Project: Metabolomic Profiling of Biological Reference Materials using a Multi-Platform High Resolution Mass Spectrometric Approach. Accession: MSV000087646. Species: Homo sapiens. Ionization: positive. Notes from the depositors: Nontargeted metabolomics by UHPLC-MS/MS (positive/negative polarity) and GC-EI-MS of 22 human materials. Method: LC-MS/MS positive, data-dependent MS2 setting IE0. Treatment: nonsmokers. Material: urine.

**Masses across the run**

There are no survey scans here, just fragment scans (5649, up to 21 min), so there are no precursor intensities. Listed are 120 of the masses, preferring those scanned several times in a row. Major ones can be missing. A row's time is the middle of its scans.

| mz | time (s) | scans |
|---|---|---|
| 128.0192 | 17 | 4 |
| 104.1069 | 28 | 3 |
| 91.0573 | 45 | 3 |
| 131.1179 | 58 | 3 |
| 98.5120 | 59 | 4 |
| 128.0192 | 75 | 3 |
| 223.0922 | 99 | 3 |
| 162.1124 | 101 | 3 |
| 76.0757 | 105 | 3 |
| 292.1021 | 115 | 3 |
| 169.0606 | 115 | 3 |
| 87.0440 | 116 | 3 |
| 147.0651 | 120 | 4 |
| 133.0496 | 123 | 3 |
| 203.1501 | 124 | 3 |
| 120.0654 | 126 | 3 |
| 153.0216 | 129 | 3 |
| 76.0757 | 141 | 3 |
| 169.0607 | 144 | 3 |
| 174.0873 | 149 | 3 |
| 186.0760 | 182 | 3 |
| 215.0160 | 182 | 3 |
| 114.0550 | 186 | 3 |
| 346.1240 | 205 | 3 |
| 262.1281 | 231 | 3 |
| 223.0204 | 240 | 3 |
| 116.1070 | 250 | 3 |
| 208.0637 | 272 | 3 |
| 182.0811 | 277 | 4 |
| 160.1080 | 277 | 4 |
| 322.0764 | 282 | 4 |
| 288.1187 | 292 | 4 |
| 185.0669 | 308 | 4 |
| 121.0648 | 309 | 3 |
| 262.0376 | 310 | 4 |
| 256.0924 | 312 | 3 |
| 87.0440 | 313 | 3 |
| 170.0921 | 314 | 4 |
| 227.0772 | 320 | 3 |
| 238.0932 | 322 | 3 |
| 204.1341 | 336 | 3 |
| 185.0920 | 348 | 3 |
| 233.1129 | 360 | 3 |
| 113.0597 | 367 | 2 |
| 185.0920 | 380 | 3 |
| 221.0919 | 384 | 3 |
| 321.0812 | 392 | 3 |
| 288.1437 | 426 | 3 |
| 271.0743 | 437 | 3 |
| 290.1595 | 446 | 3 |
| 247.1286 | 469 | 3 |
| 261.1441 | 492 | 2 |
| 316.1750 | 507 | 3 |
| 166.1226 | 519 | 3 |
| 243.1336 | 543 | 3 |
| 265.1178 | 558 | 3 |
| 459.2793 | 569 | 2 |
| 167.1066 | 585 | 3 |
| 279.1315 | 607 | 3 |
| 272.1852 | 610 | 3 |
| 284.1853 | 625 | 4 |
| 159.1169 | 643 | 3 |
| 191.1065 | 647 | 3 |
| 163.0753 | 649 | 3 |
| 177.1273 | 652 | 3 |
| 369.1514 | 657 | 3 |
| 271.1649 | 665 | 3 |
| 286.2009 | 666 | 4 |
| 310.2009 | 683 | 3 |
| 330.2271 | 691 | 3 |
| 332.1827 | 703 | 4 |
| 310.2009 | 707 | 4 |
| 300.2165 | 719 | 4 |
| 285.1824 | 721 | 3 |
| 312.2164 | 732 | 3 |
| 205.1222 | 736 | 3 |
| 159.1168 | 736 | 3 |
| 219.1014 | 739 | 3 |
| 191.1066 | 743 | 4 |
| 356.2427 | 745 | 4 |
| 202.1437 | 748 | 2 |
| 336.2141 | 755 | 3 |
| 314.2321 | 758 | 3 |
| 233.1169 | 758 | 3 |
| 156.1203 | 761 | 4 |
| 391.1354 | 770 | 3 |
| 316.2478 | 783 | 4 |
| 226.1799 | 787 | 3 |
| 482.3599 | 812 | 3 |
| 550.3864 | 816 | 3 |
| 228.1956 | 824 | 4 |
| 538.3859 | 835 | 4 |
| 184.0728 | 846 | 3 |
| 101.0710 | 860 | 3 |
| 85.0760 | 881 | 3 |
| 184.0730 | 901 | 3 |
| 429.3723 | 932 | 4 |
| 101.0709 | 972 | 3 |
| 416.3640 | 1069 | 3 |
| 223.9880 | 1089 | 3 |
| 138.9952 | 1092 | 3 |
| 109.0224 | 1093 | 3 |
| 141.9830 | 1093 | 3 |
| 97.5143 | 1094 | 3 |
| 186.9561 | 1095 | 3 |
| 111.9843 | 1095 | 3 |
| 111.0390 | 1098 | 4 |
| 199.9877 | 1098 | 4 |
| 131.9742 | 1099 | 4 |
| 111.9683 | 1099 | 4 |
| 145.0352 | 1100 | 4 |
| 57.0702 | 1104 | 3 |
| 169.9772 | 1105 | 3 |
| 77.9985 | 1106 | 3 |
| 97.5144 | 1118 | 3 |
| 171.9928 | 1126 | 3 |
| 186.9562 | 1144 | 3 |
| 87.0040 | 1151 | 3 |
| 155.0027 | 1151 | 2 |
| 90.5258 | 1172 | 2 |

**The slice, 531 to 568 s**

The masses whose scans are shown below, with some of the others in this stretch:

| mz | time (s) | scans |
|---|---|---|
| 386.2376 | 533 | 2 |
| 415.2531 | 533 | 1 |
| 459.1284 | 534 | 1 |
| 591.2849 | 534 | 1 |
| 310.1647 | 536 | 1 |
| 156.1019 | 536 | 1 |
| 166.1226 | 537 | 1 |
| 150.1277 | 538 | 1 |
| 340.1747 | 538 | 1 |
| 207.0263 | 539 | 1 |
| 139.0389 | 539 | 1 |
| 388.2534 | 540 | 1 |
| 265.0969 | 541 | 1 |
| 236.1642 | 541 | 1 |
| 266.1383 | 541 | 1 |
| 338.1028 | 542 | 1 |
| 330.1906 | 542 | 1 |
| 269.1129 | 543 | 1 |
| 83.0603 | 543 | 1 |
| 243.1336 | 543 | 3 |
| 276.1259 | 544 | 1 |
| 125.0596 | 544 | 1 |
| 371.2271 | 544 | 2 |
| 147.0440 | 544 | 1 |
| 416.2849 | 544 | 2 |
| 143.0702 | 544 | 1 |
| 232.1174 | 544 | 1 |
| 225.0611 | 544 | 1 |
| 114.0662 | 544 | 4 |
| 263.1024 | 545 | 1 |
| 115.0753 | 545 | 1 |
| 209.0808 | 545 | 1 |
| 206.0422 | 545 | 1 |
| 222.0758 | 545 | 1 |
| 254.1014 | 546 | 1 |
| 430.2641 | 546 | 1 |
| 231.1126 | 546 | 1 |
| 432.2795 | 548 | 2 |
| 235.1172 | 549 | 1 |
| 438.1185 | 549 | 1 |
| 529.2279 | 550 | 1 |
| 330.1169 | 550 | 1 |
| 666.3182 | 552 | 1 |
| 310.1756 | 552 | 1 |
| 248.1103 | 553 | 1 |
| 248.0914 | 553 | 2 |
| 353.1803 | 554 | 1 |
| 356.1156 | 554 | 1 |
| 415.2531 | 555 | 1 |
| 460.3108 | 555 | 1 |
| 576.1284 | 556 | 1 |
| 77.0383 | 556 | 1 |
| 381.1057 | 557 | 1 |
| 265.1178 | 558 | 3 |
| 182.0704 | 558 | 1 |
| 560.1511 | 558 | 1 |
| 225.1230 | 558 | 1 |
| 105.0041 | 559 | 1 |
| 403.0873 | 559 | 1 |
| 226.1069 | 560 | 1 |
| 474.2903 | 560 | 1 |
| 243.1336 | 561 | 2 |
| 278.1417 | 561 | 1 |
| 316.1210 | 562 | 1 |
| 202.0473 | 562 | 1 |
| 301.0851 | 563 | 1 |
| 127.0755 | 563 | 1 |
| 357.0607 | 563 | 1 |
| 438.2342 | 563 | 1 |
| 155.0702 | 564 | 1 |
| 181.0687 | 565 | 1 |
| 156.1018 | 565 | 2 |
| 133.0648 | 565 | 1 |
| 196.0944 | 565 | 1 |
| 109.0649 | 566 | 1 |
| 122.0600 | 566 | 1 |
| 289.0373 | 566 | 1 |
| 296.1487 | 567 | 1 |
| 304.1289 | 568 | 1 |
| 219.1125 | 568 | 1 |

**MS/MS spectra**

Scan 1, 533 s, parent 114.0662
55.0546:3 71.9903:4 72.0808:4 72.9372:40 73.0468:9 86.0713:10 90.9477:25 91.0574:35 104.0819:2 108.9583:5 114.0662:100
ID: Ion formula probably C4H8N3O+. The call may need more than this one scan.

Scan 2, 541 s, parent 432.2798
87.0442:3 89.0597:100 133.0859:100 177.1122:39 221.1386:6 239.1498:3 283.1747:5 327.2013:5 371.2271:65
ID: Likely Nonaethylene glycol, OCCOCCOCCOCCOCCOCCOCCOCCOCCO (C18H38O10, [M+NH4]+). Class: Organooxygen compounds.
Possible structures for C18H38O10 [M+NH4]+ (probability): Nonaethylene glycol, OCCOCCOCCOCCOCCOCCOCCOCCOCCO: 0.86; something else: 0.14
Peak assignments: 89.0597 C4H9O2+ (*CCOCCO); 133.0859 C6H13O3+ (*CCOCCOCCO); 177.1122 C8H17O4+ (*CCOCCOCCOCCO); 221.1386 C10H21O5+ (*CCOCCOCCOCCOCCO); 283.1747 C12H27O7+ (*OCCOCCOCCOCCOCCOCCO); 327.2013 C14H31O8+ (*OCCOCCOCCOCCOCCOCCOCCO); 371.2271 C16H35O9+ (*OCCOCCOCCOCCOCCOCCOCCOCCO)

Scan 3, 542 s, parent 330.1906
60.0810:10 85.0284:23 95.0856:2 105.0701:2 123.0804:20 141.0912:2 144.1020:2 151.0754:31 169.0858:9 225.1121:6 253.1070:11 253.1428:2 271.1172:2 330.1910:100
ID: Lipid: CAR 9:2;O2 (C16H27NO6, [M+H]+).
Peak assignments: 60.0810 C3H10N+; 85.0284 C4H5O2+; 95.0856 C7H11+; 105.0701 C8H9+; 123.0804 C8H11O+; 141.0912 C8H13O2+; 144.1020 C7H14NO2+; 151.0754 C9H11O2+; 169.0858 C9H13O3+; 225.1121 C12H17O4+; 253.1070 C13H17O5+; 253.1428 C14H21O4+ (C2H7NO2 lost); 271.1172 C13H19O6+ (C3H9N lost); 330.1910 C16H28NO6+ precursor

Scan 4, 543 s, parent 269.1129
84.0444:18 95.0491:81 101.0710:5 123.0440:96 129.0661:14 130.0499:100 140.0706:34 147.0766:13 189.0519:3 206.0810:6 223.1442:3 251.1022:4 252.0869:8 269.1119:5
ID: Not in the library, but it fragments like a known compound (CC=CC=CC(=O)NC(CCC(N)=O)C(=O)O) offset by +27.9949 = +CO. That gives C12H16N2O5 ([M+H]+). The link is tentative.
Peak assignments: 84.0444 C4H6NO+; 95.0491 C6H7O+; 101.0710 C4H9N2O+; 123.0440 C7H7O2+; 129.0661 C5H9N2O2+; 130.0499 C5H8NO3+; 140.0706 C7H10NO2+; 147.0766 C5H11N2O3+; 252.0869 C12H14NO5+ (NH3 lost); 269.1119 C12H17N2O5+ precursor

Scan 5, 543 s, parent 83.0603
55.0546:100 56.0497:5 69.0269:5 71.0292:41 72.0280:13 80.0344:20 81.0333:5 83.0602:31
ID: Likely formula C4H6N2 ([M+H]+, ion C4H7N2+).

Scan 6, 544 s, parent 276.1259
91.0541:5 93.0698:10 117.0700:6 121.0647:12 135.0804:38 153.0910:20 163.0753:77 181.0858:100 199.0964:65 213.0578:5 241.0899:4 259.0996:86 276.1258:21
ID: Likely formula C12H18O4S ([M+NH4]+, ion C12H22NO4S+).
Peak assignments: 91.0541 C7H7+; 93.0698 C7H9+; 117.0700 C9H9+; 121.0647 C8H9O+; 135.0804 C9H11O+; 153.0910 C9H13O2+; 163.0753 C10H11O2+; 181.0858 C10H13O3+; 199.0964 C10H15O4+ (C2H7NS lost); 213.0578 C10H13O3S+; 241.0899 C12H17O3S+ (H2O + NH3 lost); 259.0996 C12H19O4S+ (NH3 lost); 276.1258 C12H22NO4S+ precursor

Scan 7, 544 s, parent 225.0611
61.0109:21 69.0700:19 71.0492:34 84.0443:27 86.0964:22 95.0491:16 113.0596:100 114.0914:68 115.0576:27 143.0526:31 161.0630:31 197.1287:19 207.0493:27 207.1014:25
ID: Small ions: 84.0443 C4H6NO+. Possible markers: 84.0443 (glutamate or glutamine fragment).

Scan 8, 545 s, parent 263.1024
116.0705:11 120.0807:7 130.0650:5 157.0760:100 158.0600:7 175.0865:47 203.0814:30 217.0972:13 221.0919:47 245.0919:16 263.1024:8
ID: Likely formula C13H14N2O4 ([M+H]+, ion C13H15N2O4+).
Possible structures for C13H14N2O4 [M+H]+ (probability): CC(=O)N1C(C(=O)O)CC2(O)c3ccccc3NC12: 0.40; 2-acetamido-3-(2-oxo-1,3-dihydroindol-3-yl)propanoic acid, CC(=O)NC(CC1C(=O)Nc2ccccc21)C(=O)O: 0.16; something else: 0.44
Peak assignments: 116.0705 C5H10NO2+; 120.0807 C8H10N+; 130.0650 C9H8N+; 157.0760 C10H9N2+; 158.0600 C10H8NO+; 175.0865 C10H11N2O+ (C3H4O3 lost); 203.0814 C11H11N2O2+ (C2H4O2 lost); 217.0972 C12H13N2O2+ (CH2O2 lost); 221.0919 C11H13N2O3+ (C2H2O lost); 245.0919 C13H13N2O3+ (H2O lost); 263.1024 C13H15N2O4+ precursor

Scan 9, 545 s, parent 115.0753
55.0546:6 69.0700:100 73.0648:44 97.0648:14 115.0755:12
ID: Likely formula C6H10O2 ([M+H]+, ion C6H11O2+). Class: Lactones.
Peak assignments: 55.0546 C4H7+ (C2H4O2 lost); 69.0700 C5H9+ (CH2O2 lost); 73.0648 C4H9O+ (C2H2O lost); 97.0648 C6H9O+ (H2O lost); 115.0755 C6H11O2+ precursor

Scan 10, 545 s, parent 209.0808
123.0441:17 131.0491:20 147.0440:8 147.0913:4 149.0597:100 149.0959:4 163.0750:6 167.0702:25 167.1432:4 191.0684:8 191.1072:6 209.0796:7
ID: Composition C11H13O4+; not identified further. Possibly formed in the source.
Peak assignments: 123.0441 C7H7O2+ (C4H6O2 lost); 131.0491 C9H7O+ (C2H6O3 lost); 147.0440 C9H7O2+ (C2H6O2 lost); 149.0597 C9H9O2+ (C2H4O2 lost); 163.0750 C10H11O2+ (CH2O2 lost); 167.0702 C9H11O3+ (C2H2O lost); 209.0796 C11H13O4+ precursor

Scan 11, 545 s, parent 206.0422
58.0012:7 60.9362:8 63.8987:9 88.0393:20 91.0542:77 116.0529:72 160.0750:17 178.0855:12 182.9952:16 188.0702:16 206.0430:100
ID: Composition C8H9NNaO4+; not identified further. Another ion of the same compound would help confirm this.

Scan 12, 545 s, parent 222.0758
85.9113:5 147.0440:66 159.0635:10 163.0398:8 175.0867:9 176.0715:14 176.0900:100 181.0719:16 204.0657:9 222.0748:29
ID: Composition C11H12NO4+; not identified further. This scan alone may not settle the call.

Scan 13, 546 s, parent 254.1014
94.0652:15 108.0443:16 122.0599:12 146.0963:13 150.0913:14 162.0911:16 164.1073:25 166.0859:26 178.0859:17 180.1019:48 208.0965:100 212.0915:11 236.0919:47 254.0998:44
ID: Likely formula C12H15NO5 ([M+H]+, ion C12H16NO5+).
Possible structures for C12H15NO5 [M+H]+ (probability): O=Cc1ccc(CO)n1CCCCC(=O)C(=O)O (in silico): 0.07; 2-(2-formylpyrrol-1-yl)heptanedioic acid, O=Cc1cccn1C(CCCCC(=O)O)C(=O)O: 0.04; something else: 0.89
Peak assignments: 94.0652 C6H8N+; 108.0443 C6H6NO+; 122.0599 C7H8NO+; 146.0963 C10H12N+; 150.0913 C9H12NO+; 162.0911 C10H12NO+ (C2H4O4 lost); 164.1073 C10H14NO+ (C2H2O4 lost); 166.0859 C9H12NO2+ (C3H4O3 lost); 178.0859 C10H12NO2+ (C2H4O3 lost); 180.1019 C10H14NO2+ (C2H2O3 lost); 208.0965 C11H14NO3+ (CH2O2 lost); 212.0915 C10H14NO4+ (C2H2O lost); 236.0919 C12H14NO4+ (H2O lost); 254.0998 C12H16NO5+ precursor

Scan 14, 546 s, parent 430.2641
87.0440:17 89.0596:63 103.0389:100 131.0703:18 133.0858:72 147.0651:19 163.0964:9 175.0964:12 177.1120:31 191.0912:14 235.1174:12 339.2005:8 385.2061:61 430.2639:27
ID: Likely formula C18H36O10 ([M+NH4]+, ion C18H40NO10+).
Possible structures for C18H36O10 [M+NH4]+ (probability): CCOC(=O)COCCOCCOCCOCCOCCOCCOCCO: 0.35; COC(=O)CCOCCOCCOCCOCCOCCOCCOCCO: 0.13; something else: 0.52
Peak assignments: 87.0440 C4H7O2+; 89.0596 C4H9O2+; 103.0389 C4H7O3+; 131.0703 C6H11O3+; 133.0858 C6H13O3+; 147.0651 C6H11O4+; 163.0964 C7H15O4+; 175.0964 C8H15O4+; 177.1120 C8H17O4+; 191.0912 C8H15O5+; 235.1174 C10H19O6+; 339.2005 C15H31O8+ (C3H9NO2 lost); 385.2061 C16H33O10+ (C2H7N lost); 430.2639 C18H40NO10+ precursor

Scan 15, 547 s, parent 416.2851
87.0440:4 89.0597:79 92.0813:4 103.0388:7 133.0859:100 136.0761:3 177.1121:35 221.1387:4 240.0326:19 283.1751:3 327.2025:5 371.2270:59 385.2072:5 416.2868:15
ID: Likely formula C18H38O9 ([M+NH4]+, ion C18H42NO9+).
Possible structures for C18H38O9 [M+NH4]+ (probability): 3,6,9,12,15,18,21,24-octaoxahexacosan-1-ol, CCOCCOCCOCCOCCOCCOCCOCCOCCO: 0.41; something else: 0.59
Peak assignments: 89.0597 C4H9O2+; 103.0388 C4H7O3+; 133.0859 C6H13O3+; 177.1121 C8H17O4+; 221.1387 C10H21O5+; 327.2025 C14H31O8+ (C4H11NO lost); 371.2270 C16H35O9+ (C2H7N lost); 416.2868 C18H42NO9+ precursor

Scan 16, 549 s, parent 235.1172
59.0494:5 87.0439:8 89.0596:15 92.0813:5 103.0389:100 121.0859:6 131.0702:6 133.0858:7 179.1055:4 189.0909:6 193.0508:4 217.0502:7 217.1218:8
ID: Composition C10H19O6+; not identified further.
Possible structures (probability): O=C1COCCOCCOCCOCCO1 as [M+H]+ (in silico): 0.12; O=C(CO)OCCOCCOCCOCCO as [M+H-H2O]+: 0.05; something else: 0.83
Peak assignments: 59.0494 C3H7O+; 87.0439 C4H7O2+; 89.0596 C4H9O2+; 103.0389 C4H7O3+; 121.0859 C5H13O3+; 131.0702 C6H11O3+; 133.0858 C6H13O3+

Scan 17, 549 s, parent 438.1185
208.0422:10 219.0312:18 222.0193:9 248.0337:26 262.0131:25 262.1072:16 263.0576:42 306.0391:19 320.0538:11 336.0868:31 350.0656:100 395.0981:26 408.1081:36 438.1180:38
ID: Neutral losses: CH2O to 408.1081. Tentative formulas, best first: C23H20NO8+ 0.73. Assuming C23H20NO8+: fragment formulas: 408.1081 C22H18NO7+, 350.0656 C19H12NO6+, 336.0868 C19H14NO5+.

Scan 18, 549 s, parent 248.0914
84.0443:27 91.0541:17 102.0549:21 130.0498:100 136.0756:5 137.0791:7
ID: Composition C13H14NO4+; not identified further.
Peak assignments: 84.0443 C4H6NO+; 91.0541 C7H7+; 102.0549 C4H8NO2+; 130.0498 C5H8NO3+; 136.0756 C8H10NO+

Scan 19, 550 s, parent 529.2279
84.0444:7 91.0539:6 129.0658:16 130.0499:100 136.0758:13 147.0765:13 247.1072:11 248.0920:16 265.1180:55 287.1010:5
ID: Composition C26H33N4O8+; not identified further. Class: Carboxylic acids and derivatives.
Peak assignments: 84.0444 C4H6NO+; 91.0539 C7H7+; 129.0658 C5H9N2O2+; 130.0499 C5H8NO3+; 136.0758 C8H10NO+; 147.0765 C5H11N2O3+; 247.1072 C13H15N2O3+; 248.0920 C13H14NO4+; 265.1180 C13H17N2O4+

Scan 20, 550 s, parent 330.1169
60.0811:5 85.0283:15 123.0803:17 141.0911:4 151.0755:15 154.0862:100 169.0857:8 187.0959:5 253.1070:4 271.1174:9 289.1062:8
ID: Likely formula C14H19NO8 ([M+H]+, ion C14H20NO8+).
Peak assignments: 60.0811 C3H10N+; 85.0283 C4H5O2+; 123.0803 C8H11O+; 151.0755 C9H11O2+; 154.0862 C8H12NO2+; 169.0857 C9H13O3+; 187.0959 C9H15O4+; 253.1070 C13H17O5+ (CH3NO3 lost); 271.1174 C13H19O6+ (CHNO2 lost)

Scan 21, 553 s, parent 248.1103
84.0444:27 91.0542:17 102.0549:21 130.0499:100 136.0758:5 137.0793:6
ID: Small ions: 91.0542 C7H7+, 84.0444 C4H6NO+. Possible markers: 91.0542 (benzyl or tropylium), 84.0444 (glutamate or glutamine fragment). Tentative formulas, best first: C8H19NNaO6+ 0.37.

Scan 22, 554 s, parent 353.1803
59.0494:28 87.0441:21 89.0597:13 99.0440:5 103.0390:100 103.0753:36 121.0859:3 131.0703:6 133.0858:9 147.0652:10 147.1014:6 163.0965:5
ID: Likely formula C15H28O9 ([M+H]+, ion C15H29O9+).
Possible structures for C15H28O9 [M+H]+ (probability): O=C1COCCOCCOCCOCCOCCOCCOCO1 (in silico): 0.15; something else: 0.85
Peak assignments: 59.0494 C3H7O+; 87.0441 C4H7O2+; 89.0597 C4H9O2+; 99.0440 C5H7O2+; 103.0390 C4H7O3+; 103.0753 C5H11O2+; 131.0703 C6H11O3+; 133.0858 C6H13O3+; 147.0652 C6H11O4+; 147.1014 C7H15O3+; 163.0965 C7H15O4+

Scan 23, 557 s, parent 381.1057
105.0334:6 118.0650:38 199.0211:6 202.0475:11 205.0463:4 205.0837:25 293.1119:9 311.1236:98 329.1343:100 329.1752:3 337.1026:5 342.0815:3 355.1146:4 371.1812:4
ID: Ion formula probably C18H18N2NaO6+. Another ion of the same compound would help confirm this. Some main peaks are unassigned, so the spectrum may be mixed.

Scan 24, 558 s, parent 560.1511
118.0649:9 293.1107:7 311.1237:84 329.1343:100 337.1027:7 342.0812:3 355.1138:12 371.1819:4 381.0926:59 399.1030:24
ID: Small ions: 118.0649 C8H8N+. Tentative formulas, best first: C26H30N3O7S2+ 0.14.

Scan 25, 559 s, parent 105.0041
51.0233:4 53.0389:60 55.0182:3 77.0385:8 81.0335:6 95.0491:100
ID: Not annotated.

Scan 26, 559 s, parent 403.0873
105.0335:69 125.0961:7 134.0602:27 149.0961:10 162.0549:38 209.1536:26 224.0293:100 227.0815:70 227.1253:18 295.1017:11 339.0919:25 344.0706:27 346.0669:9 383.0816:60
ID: Neutral losses: HF to 383.0816. Small ions: 149.0961 C10H13O+, 125.0961 C8H13O+.

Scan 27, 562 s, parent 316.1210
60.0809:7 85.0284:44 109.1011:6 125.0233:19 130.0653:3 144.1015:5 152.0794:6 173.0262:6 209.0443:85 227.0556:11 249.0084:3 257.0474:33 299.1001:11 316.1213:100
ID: Likely formula C14H22NO5S ([M]+, ion C14H22NO5S+).
Possible structures for C14H22NO5S [M]+ (probability): CSCc1ccc(C(=O)OC(CC(=O)O)C[N+](C)(C)C)o1 (in silico): 0.18; something else: 0.82
Peak assignments: 60.0809 C3H10N+; 85.0284 C4H5O2+; 109.1011 C8H13+; 125.0233 C6H5O3+; 144.1015 C7H14NO2+; 173.0262 C7H9O3S+; 209.0443 C10H9O5+; 257.0474 C11H13O5S+ (C3H9N lost); 316.1213 C14H22NO5S+ precursor

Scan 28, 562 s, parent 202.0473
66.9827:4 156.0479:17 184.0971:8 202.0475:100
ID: Composition C9H9NNaO3+; not identified further. Another ion of the same compound would help confirm this.

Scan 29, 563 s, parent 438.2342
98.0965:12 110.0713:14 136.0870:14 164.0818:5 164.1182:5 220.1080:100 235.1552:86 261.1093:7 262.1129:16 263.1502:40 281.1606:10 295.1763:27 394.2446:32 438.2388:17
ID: Neutral losses: CO2 to 394.2446, C8H13NO5 to 235.1552. Small ions: 136.0870 C7H10N3+, 110.0713 C5H8N3+, 98.0965 C6H12N+. Tentative formulas, best first: C20H32N5O6+ 0.30.

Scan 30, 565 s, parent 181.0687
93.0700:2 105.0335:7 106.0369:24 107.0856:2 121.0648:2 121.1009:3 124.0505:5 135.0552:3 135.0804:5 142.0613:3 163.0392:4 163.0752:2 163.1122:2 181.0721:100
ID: Composition C9H10NO3+; not identified further. What was isolated is the M+1 isotope of that ion.

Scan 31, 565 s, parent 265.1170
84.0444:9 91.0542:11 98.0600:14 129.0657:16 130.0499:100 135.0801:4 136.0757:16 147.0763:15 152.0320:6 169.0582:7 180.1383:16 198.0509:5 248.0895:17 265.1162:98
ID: Likely formula C11H18N2O4 ([M+Na]+, ion C11H18N2NaO4+).
Peak assignments: 84.0444 C4H6NO+; 91.0542 C7H7+; 98.0600 C5H8NO+; 129.0657 C5H9N2O2+; 130.0499 C5H8NO3+; 135.0801 C9H11O+; 136.0757 C8H10NO+; 147.0763 C5H11N2O3+; 152.0320 C5H7NNaO3+; 169.0582 C5H10N2NaO3+ (C6H8O lost); 248.0895 C11H15NNaO4+ (NH3 lost); 265.1162 C11H18N2NaO4+ precursor

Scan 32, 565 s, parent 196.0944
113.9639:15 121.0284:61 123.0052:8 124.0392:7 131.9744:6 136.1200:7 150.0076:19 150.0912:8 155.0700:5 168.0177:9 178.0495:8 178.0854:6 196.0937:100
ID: Composition C8H15NNaO3+; not identified further. Another ion of the same compound would help confirm this.

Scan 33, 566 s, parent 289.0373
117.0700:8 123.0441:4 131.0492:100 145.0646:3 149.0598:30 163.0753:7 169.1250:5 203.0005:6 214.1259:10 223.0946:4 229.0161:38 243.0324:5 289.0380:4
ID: Likely formula C11H12O7S ([M+H]+, ion C11H13O7S+).
Possible structures (probability): O=C1CCC(Cc2ccc(O)c(OS(=O)(=O)O)c2)O1 as [M+H]+: 0.05; O=C1CCC(Cc2ccc(OS(=O)(=O)O)c(O)c2)O1 as [M+H]+: 0.03; 4-hydroxy-5-(4-hydroxy-3-sulfooxyphenyl)pentanoic acid, O=C(O)CCC(O)Cc1ccc(O)c(OS(=O)(=O)O)c1 as [M+H-H2O]+: 0.03; something else: 0.89
Peak assignments: 117.0700 C9H9+; 131.0492 C9H7O+; 149.0598 C9H9O2+; 163.0753 C10H11O2+; 203.0005 C7H7O5S+ (C4H6O2 lost); 229.0161 C9H9O5S+ (C2H4O2 lost); 243.0324 C10H11O5S+ (CH2O2 lost); 289.0380 C11H13O7S+ precursor

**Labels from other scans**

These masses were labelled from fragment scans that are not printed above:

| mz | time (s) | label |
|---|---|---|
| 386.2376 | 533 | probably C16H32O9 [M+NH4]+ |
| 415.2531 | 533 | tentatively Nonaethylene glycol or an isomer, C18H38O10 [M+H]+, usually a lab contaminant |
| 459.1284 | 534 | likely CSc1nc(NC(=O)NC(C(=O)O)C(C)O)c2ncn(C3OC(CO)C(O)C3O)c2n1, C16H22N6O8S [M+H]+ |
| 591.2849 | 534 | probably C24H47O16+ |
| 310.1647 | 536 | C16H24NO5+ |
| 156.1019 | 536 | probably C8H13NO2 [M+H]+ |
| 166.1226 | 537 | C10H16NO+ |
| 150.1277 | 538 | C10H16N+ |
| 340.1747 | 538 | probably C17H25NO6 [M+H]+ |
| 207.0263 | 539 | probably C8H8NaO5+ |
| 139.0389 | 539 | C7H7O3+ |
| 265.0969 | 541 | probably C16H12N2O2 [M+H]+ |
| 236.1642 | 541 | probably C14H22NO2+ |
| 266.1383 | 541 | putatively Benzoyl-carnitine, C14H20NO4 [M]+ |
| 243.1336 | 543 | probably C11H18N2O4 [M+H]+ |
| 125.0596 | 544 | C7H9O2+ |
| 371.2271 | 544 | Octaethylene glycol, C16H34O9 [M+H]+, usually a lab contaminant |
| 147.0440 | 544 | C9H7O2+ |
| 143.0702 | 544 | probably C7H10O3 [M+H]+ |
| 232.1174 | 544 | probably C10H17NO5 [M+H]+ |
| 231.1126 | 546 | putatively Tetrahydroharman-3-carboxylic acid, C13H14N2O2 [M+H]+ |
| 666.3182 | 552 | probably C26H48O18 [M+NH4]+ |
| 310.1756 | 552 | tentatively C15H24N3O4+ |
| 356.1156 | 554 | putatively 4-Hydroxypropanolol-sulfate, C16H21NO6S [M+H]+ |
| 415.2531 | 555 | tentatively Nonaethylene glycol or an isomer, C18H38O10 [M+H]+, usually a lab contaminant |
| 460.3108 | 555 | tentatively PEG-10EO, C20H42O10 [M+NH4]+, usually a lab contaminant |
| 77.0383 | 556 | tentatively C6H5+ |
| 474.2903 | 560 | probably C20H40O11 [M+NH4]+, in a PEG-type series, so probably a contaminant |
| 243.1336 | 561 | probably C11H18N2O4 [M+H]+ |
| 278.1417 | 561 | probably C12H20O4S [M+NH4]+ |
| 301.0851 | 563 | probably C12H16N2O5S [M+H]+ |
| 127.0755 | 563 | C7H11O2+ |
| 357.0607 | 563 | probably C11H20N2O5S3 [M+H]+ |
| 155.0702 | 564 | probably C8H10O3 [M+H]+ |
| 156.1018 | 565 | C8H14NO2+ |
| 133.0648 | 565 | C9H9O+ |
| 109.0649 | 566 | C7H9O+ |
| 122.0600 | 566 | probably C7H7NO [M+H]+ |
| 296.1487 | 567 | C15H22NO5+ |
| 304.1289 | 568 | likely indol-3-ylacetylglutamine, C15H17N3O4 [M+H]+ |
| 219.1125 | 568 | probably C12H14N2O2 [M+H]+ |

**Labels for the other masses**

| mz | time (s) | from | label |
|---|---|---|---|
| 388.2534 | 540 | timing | probably [M+NH4]+ of the molecule that gives 371.2271 (Octaethylene glycol), usually a lab contaminant |
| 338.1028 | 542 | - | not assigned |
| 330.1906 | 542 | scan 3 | CAR 9:2;O2, C16H27NO6 [M+H]+ |
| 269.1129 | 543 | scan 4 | probably C12H16N2O5 [M+H]+ |
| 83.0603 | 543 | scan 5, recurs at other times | probably C4H6N2 [M+H]+ (perhaps background, or a peak's tail) |
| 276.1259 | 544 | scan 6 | probably C12H18O4S [M+NH4]+ |
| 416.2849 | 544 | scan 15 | probably C18H38O9 [M+NH4]+, in a PEG-type series, so probably a contaminant |
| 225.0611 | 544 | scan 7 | not assigned |
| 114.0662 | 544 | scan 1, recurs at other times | tentatively C4H8N3O+ (perhaps background, or a peak's tail) |
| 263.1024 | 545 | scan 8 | probably C13H14N2O4 [M+H]+ |
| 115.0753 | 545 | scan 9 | probably C6H10O2 [M+H]+ |
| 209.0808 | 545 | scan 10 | C11H13O4+ |
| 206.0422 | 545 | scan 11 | probably C8H9NNaO4+ |
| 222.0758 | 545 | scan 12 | probably C11H12NO4+ |
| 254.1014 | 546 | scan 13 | probably C12H15NO5 [M+H]+ |
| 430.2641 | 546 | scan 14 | probably C18H36O10 [M+NH4]+ |
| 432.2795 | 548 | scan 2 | likely Nonaethylene glycol, C18H38O10 [M+NH4]+, usually a lab contaminant |
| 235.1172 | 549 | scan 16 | C10H19O6+ |
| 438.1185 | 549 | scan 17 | not assigned |
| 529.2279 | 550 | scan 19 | C26H33N4O8+ |
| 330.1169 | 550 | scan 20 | probably C14H19NO8 [M+H]+ |
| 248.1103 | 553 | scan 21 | not assigned |
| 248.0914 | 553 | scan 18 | C13H14NO4+ |
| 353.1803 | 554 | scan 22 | probably C15H28O9 [M+H]+ |
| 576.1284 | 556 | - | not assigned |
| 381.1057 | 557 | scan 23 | tentatively C18H18N2NaO6+ (the spectrum may be mixed) |
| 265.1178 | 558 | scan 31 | probably C11H18N2O4 [M+Na]+ |
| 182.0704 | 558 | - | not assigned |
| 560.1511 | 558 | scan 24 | not assigned |
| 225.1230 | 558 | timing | probably [M+H-H2O]+ of the molecule that gives 243.1336 (C11H18N2O4) |
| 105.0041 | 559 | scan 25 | not assigned |
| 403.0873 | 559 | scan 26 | not assigned |
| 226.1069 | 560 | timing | probably [M+H-NH3]+ of the molecule that gives 243.1336 (C11H18N2O4) |
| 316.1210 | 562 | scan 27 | probably C14H22NO5S [M]+ |
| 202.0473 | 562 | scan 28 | probably C9H9NNaO3+ |
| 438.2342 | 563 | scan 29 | not assigned |
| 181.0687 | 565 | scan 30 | perhaps an isotope peak of C9H10NO3+ |
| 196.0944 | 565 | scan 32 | probably C8H15NNaO3+ |
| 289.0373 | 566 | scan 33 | probably C11H12O7S [M+H]+ |

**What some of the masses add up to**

- At 544 s, 2 masses probably come from one molecule, Octaethylene glycol (C16H34O9), usually a lab contaminant: 371.2271 [M+H]+ and 388.2534 [M+NH4]+.
- At 561 s, 3 masses probably come from one molecule, C11H18N2O4: 243.1336 [M+H]+, 225.1230 [M+H-H2O]+ and 226.1069 [M+H-NH3]+.